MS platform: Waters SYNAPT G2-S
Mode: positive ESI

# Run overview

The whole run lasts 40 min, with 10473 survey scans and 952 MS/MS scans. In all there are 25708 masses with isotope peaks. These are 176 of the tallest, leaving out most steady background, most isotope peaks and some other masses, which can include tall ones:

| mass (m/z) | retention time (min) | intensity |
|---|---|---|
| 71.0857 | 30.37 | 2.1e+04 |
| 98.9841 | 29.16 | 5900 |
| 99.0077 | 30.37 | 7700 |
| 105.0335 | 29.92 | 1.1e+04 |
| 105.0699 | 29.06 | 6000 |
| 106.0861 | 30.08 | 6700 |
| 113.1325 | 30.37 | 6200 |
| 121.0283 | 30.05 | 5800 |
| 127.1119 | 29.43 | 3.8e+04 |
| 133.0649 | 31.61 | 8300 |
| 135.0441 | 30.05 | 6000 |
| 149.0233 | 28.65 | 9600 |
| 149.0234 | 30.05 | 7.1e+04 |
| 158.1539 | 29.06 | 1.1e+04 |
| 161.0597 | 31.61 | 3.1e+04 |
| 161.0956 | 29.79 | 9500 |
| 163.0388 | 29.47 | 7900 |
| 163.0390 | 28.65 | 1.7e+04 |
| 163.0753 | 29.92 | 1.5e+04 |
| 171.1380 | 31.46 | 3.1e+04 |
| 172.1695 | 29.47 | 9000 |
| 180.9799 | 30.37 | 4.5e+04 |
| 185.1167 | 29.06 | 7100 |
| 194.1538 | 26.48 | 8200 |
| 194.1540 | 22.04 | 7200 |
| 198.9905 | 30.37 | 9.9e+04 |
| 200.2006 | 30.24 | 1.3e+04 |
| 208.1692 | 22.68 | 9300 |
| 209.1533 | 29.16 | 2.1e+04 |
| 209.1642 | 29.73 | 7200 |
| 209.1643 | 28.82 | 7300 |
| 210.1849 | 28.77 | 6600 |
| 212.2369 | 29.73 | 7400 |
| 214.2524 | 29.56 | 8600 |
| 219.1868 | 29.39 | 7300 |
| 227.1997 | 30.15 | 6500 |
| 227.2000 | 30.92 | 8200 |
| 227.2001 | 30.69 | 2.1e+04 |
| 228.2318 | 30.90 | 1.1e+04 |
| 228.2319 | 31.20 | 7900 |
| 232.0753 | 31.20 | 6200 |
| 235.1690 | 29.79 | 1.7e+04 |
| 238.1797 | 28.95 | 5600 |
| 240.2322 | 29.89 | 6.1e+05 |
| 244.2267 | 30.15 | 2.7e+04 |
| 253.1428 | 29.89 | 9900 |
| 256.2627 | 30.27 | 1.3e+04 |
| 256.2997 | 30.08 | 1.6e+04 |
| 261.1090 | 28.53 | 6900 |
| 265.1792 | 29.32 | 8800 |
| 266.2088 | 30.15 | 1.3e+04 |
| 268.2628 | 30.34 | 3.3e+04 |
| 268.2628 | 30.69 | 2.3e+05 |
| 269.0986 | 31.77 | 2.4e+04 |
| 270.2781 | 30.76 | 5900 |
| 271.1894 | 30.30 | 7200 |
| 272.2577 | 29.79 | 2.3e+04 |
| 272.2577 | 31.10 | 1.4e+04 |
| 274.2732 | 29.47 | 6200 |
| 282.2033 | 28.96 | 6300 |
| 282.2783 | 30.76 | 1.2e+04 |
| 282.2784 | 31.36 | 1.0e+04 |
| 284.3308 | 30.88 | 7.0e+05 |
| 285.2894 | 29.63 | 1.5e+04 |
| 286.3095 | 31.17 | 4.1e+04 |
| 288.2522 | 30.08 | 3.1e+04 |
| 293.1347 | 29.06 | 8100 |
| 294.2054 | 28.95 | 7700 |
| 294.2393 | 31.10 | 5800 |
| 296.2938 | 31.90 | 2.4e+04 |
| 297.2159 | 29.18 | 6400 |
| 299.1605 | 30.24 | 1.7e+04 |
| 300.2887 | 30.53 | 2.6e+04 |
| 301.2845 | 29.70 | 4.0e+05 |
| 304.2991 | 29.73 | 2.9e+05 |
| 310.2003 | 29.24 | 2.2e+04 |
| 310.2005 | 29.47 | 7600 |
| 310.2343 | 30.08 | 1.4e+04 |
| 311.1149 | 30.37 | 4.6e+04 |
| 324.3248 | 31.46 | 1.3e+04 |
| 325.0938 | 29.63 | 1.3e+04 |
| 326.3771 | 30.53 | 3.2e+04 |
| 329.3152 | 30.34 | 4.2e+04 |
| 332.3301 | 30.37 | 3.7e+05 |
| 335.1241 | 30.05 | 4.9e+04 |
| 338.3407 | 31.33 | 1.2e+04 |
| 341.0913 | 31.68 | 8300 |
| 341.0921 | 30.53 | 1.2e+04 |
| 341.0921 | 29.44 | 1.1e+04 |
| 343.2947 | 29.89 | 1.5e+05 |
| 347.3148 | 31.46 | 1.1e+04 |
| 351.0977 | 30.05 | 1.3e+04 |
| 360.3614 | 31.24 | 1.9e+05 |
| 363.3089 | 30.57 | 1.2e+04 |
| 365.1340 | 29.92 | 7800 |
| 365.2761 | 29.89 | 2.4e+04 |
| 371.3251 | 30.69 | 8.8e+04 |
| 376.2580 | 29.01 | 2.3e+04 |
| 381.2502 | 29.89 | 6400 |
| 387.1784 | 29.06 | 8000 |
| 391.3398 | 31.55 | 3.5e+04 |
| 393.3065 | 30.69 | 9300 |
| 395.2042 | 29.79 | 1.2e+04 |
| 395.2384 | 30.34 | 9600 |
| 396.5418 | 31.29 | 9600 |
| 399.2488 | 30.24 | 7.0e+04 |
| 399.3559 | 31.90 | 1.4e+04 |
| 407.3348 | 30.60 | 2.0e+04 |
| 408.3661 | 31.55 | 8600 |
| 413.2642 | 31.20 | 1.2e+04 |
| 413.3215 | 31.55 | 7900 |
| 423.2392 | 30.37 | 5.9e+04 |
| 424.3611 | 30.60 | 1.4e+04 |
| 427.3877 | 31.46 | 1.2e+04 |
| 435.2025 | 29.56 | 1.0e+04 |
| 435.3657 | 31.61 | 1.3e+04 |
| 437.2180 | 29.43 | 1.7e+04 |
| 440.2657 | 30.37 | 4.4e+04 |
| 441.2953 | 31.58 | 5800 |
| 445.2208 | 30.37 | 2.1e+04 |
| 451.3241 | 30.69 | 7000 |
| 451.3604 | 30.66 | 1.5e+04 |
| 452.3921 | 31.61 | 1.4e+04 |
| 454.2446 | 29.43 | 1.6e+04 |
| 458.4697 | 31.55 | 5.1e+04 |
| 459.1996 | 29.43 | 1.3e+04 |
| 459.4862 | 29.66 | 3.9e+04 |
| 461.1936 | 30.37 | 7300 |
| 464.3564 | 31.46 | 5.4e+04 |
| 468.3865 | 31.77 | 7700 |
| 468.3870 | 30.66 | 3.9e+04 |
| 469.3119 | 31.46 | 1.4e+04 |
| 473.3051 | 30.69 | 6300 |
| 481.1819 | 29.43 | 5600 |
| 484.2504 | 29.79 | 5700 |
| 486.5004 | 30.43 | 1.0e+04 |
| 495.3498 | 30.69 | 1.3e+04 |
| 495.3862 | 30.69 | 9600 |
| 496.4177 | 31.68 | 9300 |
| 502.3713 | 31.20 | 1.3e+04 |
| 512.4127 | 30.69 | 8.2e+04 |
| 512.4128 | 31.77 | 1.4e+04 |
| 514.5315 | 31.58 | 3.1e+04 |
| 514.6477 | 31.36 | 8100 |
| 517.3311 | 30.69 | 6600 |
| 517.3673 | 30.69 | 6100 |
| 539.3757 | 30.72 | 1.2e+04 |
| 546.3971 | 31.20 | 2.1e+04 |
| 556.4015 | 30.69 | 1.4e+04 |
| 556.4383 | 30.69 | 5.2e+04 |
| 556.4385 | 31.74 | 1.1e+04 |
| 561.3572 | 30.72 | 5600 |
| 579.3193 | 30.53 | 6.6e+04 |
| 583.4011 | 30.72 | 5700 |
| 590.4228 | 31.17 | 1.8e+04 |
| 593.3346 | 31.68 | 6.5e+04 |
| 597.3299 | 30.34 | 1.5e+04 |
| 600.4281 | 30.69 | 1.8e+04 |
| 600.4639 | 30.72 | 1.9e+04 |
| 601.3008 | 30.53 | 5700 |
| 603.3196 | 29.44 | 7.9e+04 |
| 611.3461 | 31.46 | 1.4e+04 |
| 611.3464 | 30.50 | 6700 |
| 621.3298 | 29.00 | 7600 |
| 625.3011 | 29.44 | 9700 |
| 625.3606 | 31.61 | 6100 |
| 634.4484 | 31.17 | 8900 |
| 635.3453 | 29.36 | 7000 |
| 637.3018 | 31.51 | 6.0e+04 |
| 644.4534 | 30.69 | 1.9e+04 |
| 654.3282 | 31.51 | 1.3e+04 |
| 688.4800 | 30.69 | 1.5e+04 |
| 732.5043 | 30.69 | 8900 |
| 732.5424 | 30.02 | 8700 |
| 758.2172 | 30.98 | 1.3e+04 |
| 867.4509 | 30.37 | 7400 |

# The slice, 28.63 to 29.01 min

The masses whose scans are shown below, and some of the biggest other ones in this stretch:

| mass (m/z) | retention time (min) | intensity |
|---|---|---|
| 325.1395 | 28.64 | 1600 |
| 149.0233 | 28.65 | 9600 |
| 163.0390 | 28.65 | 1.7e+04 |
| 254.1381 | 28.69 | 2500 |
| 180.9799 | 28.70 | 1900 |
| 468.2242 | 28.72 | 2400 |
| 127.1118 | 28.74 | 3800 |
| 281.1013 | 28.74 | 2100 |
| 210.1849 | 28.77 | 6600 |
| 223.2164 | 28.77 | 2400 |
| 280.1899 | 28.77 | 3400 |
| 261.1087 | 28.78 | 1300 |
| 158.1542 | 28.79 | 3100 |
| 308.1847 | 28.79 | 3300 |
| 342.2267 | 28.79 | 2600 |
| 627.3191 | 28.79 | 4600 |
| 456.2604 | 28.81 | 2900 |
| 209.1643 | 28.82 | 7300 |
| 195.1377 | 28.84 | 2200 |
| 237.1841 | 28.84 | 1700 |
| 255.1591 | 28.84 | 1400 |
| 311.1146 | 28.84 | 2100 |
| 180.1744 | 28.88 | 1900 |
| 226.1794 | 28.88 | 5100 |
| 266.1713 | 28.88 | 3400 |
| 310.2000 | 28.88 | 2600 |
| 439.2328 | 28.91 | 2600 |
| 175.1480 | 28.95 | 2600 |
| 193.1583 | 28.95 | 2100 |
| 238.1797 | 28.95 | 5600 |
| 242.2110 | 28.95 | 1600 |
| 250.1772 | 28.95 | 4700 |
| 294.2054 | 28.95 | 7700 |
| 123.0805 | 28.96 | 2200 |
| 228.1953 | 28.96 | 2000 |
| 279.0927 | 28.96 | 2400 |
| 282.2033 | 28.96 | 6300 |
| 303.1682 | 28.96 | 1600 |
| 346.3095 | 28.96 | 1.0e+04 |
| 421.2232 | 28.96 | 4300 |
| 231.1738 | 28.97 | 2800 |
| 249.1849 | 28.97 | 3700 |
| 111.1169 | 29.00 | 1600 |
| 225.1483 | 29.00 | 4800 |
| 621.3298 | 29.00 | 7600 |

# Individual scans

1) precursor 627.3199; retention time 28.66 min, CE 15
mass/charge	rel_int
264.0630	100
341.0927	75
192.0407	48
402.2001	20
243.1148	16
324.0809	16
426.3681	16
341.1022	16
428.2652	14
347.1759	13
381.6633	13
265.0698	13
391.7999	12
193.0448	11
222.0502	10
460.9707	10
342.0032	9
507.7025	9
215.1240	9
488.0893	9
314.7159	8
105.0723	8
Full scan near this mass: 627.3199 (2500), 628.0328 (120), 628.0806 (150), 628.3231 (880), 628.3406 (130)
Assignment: No formula scored well. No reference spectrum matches.

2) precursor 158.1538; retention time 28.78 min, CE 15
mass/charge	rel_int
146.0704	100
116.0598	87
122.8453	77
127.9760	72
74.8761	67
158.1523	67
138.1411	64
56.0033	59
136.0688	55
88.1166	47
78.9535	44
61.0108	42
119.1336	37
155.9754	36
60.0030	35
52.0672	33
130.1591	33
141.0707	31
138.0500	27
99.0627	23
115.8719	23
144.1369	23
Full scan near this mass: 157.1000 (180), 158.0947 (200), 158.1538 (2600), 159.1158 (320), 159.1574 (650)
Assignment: Losses from the precursor: CO to 130.1591. Fragments with one fitting formula: 130.1591 C8H20N+. No formula scored well. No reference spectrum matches.

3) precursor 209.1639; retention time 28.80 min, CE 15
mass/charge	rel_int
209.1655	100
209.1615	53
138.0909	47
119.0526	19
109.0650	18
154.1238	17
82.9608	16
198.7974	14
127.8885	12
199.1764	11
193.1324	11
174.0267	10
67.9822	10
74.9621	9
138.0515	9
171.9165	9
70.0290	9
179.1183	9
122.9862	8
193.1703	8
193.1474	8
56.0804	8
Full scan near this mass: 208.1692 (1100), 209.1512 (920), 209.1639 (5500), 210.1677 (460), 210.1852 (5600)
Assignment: Fragments with one fitting formula: 154.1238 C9H16NO+, 70.0290 C3H4NO+. No formula scored well. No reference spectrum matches.

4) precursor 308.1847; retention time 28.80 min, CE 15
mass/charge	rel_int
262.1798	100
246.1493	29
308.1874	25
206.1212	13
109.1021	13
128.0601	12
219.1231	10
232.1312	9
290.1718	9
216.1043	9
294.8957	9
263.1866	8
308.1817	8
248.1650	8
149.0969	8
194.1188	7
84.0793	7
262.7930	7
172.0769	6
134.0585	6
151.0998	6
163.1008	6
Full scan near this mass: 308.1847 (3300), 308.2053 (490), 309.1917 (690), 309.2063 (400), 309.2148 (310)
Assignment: Ion formula probably C17H26NO4+.
Fragment ions: 308.1874 C17H26NO4+ (precursor); 308.1817 C17H26NO4+ (precursor); 290.1718 C17H24NO3+ loss of H2O; 262.1798 C16H24NO2+ loss of CH2O2; 248.1650 C15H22NO2+ loss of C2H4O2; 246.1493 C15H20NO2+ loss of C2H6O2; 232.1312 C14H18NO2+ loss of C3H8O2; 194.1188 C11H16NO2+; 149.0969 C10H13O+; 134.0585 C8H8NO+; 109.1021 C8H13+; 84.0793 C5H10N+

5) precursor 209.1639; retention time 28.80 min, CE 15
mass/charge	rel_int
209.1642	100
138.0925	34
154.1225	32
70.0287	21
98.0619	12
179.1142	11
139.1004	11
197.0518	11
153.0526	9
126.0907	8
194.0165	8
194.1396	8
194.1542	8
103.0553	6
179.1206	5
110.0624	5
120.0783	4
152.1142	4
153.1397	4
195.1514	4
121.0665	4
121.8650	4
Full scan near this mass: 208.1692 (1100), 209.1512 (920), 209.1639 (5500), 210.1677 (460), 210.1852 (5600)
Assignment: Ranked ion formulas (unconfirmed): C12H21N2O+ 0.51. If right, neutral C12H20N2O, [M+H]+. If C12H21N2O+: fragments: 154.1225 C9H16NO+, 153.1397 C9H17N2+, 138.0925 C8H12NO+, 126.0907 C7H12NO+, 103.0553 C8H7+, 70.0287 C3H4NO+. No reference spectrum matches.

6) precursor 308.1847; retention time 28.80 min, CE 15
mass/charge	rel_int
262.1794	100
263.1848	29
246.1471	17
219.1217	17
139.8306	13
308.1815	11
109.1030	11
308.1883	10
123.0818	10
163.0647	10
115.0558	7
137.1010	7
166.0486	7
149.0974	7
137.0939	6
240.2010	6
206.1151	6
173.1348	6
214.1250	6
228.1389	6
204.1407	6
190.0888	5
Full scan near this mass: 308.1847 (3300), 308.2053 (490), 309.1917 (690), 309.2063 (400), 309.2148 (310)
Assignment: Ion formula probably C17H26NO4+.
Fragment ions: 308.1815 C17H26NO4+ (precursor); 262.1794 C16H24NO2+ loss of CH2O2; 246.1471 C15H20NO2+ loss of C2H6O2; 228.1389 C15H18NO+; 206.1151 C12H16NO2+; 166.0486 C8H8NO3+; 149.0974 C10H13O+; 137.0939 C9H13O+; 123.0818 C8H11O+

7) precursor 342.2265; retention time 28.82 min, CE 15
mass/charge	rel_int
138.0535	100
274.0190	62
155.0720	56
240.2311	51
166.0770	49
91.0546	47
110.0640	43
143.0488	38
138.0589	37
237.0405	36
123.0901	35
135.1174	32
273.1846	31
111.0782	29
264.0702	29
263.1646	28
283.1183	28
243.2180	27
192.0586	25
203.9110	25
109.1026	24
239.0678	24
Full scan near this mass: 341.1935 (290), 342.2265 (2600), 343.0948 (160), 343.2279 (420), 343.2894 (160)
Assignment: Fragments with one fitting formula: 135.1174 C10H15+, 109.1026 C8H13+. No formula scored well. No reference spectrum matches.

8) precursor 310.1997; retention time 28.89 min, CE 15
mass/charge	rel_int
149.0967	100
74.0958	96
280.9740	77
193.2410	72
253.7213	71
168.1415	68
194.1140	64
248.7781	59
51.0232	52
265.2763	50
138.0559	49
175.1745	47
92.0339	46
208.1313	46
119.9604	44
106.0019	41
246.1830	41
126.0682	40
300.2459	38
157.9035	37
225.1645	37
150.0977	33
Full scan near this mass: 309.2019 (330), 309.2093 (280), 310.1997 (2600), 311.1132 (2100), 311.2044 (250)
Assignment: Ion formula probably C17H28NO4+. A better scan would help confirm this. Much of the strong signal is not assigned to this ion.

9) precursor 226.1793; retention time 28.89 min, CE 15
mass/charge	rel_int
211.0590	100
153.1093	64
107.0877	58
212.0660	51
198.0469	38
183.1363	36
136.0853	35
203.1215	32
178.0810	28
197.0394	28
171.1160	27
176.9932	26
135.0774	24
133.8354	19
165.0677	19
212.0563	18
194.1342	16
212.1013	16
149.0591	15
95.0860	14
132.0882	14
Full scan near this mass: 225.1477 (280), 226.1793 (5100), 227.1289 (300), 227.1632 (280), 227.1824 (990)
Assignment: Ion formula probably C13H24NO2+. The call may need more than this one scan. Much of the strong signal is not assigned to this ion.

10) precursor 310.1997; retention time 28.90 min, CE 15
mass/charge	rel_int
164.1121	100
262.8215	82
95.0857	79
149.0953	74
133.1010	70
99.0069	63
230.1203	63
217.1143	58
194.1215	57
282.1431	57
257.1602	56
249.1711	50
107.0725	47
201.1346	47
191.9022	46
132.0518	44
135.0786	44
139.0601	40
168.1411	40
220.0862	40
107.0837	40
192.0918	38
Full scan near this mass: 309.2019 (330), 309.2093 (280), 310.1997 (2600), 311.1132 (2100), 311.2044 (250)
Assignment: Ion formula probably C17H28NO4+. A better scan would help confirm this. Much of the strong signal is not assigned to this ion.

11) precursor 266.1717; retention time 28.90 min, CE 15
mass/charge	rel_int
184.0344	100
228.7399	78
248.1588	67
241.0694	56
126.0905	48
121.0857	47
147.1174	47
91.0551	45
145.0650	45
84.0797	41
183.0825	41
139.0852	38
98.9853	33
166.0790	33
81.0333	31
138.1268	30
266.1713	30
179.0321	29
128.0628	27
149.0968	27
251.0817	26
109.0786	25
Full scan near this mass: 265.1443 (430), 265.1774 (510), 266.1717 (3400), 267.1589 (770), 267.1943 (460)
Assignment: Losses from the precursor: H2O to 248.1588. Fragments with one fitting formula: 84.0797 C5H10N+. Commonly read as 84.0797 (lysine or pipecolate immonium), though other structures fit. No formula scored well. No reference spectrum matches.

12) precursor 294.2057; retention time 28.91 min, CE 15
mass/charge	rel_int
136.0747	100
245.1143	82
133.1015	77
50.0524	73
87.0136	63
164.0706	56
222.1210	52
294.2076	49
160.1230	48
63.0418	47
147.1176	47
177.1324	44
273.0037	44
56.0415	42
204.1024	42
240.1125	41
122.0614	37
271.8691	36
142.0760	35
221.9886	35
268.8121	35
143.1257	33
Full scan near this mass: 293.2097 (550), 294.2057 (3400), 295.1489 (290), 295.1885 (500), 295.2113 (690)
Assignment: Ion formula probably C17H28NO3+. Much of the strong signal is not assigned to this ion.

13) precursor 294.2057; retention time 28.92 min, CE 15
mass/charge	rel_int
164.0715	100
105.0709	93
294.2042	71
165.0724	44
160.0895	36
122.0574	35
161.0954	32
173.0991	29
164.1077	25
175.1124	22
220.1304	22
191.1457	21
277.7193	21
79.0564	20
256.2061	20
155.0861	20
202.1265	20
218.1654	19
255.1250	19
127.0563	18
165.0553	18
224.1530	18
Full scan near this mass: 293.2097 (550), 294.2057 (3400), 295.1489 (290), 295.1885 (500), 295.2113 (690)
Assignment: Ion formula probably C17H28NO3+.
Fragment ions: 294.2042 C17H28NO3+ (precursor); 220.1304 C13H18NO2+ loss of C4H10O; 175.1124 C12H15O+; 165.0553 C9H9O3+; 164.1077 C10H14NO+; 164.0715 C9H10NO2+; 161.0954 C11H13O+; 155.0861 C12H11+; 105.0709 C8H9+

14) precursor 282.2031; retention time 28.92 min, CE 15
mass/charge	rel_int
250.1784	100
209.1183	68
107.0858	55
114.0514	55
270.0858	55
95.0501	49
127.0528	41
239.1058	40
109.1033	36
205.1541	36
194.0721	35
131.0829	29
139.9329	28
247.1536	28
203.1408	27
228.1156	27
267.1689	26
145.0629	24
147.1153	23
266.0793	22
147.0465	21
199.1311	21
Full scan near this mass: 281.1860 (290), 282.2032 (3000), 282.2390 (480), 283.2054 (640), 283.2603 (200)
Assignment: Losses from the precursor: CH4O to 250.1784. Fragments with one fitting formula: 107.0858 C8H11+. Ranked ion formulas (unconfirmed): C16H28NO3+ 0.16. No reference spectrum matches.

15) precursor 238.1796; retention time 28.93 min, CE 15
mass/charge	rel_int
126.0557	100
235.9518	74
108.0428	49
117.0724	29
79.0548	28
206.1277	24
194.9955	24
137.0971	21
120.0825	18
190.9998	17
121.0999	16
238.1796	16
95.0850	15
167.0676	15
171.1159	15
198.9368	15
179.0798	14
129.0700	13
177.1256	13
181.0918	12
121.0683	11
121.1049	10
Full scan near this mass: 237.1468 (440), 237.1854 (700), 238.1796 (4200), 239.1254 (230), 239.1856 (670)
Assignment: Ion formula probably C14H24NO2+.
Fragment ions: 238.1796 C14H24NO2+ (precursor); 177.1256 C12H17O+ loss of C2H7NO; 171.1159 C13H15+; 137.0971 C9H13O+; 129.0700 C10H9+; 126.0557 C6H8NO2+; 121.0999 C9H13+; 108.0428 C6H6NO+; 95.0850 C7H11+; 79.0548 C6H7+

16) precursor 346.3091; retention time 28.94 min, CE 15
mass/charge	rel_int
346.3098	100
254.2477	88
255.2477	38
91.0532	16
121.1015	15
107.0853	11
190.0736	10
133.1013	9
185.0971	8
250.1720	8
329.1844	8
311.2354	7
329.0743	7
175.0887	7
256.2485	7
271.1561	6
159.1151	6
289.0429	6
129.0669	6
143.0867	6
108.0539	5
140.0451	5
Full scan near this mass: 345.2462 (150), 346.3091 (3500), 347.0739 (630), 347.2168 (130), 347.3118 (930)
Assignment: Ion formula probably C23H40NO+.
Fragment ions: 346.3098 C23H40NO+ (precursor); 254.2477 C16H32NO+ loss of C7H8; 159.1151 C12H15+; 143.0867 C11H11+; 133.1013 C10H13+; 121.1015 C9H13+; 107.0853 C8H11+; 91.0532 C7H7+

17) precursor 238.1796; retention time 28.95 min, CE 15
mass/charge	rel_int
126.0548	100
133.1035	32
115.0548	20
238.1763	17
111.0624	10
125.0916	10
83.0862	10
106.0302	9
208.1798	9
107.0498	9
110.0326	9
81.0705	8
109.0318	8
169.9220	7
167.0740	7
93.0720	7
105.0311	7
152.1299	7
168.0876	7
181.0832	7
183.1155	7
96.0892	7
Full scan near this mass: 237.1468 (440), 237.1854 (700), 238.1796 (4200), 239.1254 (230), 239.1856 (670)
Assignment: Ion formula probably C14H24NO2+.
Fragment ions: 238.1763 C14H24NO2+ (precursor); 126.0548 C6H8NO2+; 115.0548 C9H7+; 107.0498 C7H7O+; 106.0302 C6H4NO+; 83.0862 C6H11+; 81.0705 C6H9+

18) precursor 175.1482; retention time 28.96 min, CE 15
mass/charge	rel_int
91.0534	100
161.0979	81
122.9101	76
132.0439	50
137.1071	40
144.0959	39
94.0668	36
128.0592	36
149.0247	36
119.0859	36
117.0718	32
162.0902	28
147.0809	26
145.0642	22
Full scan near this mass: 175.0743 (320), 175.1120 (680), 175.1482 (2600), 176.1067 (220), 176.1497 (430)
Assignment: Ion formula probably C13H19+. The call may need more than this one scan. Much of the strong signal is not assigned to this ion.

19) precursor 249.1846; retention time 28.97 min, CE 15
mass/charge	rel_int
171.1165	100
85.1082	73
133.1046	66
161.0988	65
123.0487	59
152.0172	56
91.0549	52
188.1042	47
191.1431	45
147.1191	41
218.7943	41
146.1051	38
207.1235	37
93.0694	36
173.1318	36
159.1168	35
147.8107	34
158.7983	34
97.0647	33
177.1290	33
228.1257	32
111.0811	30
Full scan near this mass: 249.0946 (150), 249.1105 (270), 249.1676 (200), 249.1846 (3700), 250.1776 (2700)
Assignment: Ion formula probably C16H25O2+. Much of the strong signal is not assigned to this ion.

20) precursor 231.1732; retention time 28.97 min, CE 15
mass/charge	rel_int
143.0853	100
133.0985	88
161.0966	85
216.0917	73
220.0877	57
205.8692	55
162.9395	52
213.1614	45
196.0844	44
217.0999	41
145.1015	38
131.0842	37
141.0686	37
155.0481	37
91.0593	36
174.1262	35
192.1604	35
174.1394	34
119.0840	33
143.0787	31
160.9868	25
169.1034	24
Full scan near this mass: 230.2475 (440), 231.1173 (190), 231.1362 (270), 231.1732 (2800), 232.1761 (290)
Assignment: Ion formula probably C16H23O+. This ion alone may not settle the call. Much of the strong signal is not assigned to this ion.

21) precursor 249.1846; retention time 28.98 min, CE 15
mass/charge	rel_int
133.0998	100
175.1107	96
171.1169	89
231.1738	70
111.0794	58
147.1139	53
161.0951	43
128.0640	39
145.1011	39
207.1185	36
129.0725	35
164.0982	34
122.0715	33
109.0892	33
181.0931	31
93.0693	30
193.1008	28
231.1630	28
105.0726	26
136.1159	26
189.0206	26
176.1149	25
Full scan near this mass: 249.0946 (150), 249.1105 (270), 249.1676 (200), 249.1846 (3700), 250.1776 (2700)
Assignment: Ion formula probably C16H25O2+.
Fragment ions: 231.1738 C16H23O+ loss of H2O; 175.1107 C12H15O+ loss of C4H10O; 171.1169 C13H15+; 161.0951 C11H13O+ loss of C5H12O; 145.1011 C11H13+; 133.0998 C10H13+; 111.0794 C7H11O+; 93.0693 C7H9+

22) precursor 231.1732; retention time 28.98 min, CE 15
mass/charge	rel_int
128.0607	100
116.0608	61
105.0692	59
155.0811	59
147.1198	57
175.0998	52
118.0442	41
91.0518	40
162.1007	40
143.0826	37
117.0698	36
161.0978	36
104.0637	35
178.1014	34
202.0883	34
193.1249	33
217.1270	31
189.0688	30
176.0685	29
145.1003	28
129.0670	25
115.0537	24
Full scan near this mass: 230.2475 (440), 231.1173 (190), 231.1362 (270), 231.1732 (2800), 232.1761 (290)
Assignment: Elutes with scan 21, whose fragments include this mass, so it may be a piece broken off in the ion source. Without that clue: Ion formula probably C16H23O+. This ion alone may not settle the call. Much of the strong signal is not assigned to this ion.

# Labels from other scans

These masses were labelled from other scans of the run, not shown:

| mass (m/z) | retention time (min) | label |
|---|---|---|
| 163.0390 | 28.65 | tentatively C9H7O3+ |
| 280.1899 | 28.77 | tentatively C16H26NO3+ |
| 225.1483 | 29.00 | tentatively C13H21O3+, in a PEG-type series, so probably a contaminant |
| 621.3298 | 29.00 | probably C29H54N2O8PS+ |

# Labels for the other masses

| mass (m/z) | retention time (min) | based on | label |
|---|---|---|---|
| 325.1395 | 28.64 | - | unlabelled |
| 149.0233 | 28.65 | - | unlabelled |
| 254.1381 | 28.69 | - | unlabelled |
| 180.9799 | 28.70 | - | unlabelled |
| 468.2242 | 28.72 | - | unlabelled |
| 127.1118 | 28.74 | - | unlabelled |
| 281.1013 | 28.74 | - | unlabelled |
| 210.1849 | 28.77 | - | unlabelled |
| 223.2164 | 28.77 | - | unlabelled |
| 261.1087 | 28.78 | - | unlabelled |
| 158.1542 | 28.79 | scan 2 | unlabelled |
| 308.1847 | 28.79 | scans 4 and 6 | tentatively C17H26NO4+ |
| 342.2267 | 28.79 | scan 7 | unlabelled |
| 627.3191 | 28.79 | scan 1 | unlabelled |
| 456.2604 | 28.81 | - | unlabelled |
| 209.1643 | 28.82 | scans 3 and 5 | unlabelled |
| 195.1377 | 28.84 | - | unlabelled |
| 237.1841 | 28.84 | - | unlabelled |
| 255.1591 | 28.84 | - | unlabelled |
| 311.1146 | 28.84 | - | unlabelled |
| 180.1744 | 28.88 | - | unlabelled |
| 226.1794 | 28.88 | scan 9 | tentatively C13H24NO2+ (the spectrum may be mixed) |
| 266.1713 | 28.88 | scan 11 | unlabelled |
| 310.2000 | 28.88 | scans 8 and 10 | tentatively C17H28NO4+ (the spectrum may be mixed) |
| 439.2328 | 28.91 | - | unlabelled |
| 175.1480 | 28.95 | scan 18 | tentatively C13H19+ (the spectrum may be mixed) |
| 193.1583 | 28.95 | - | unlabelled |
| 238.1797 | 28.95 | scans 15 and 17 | tentatively C14H24NO2+ |
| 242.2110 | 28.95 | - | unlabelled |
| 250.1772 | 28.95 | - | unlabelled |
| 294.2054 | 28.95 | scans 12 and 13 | tentatively C17H28NO3+ (the spectrum may be mixed) |
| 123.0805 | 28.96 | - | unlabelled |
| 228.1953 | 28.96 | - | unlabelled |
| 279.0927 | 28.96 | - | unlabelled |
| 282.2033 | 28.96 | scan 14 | unlabelled |
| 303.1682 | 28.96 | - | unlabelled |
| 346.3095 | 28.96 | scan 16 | tentatively C23H40NO+ |
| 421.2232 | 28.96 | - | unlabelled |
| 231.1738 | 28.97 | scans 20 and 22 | tentatively C16H23O+ (the spectrum may be mixed) |
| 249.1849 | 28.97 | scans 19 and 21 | tentatively C16H25O2+ (the spectrum may be mixed) |
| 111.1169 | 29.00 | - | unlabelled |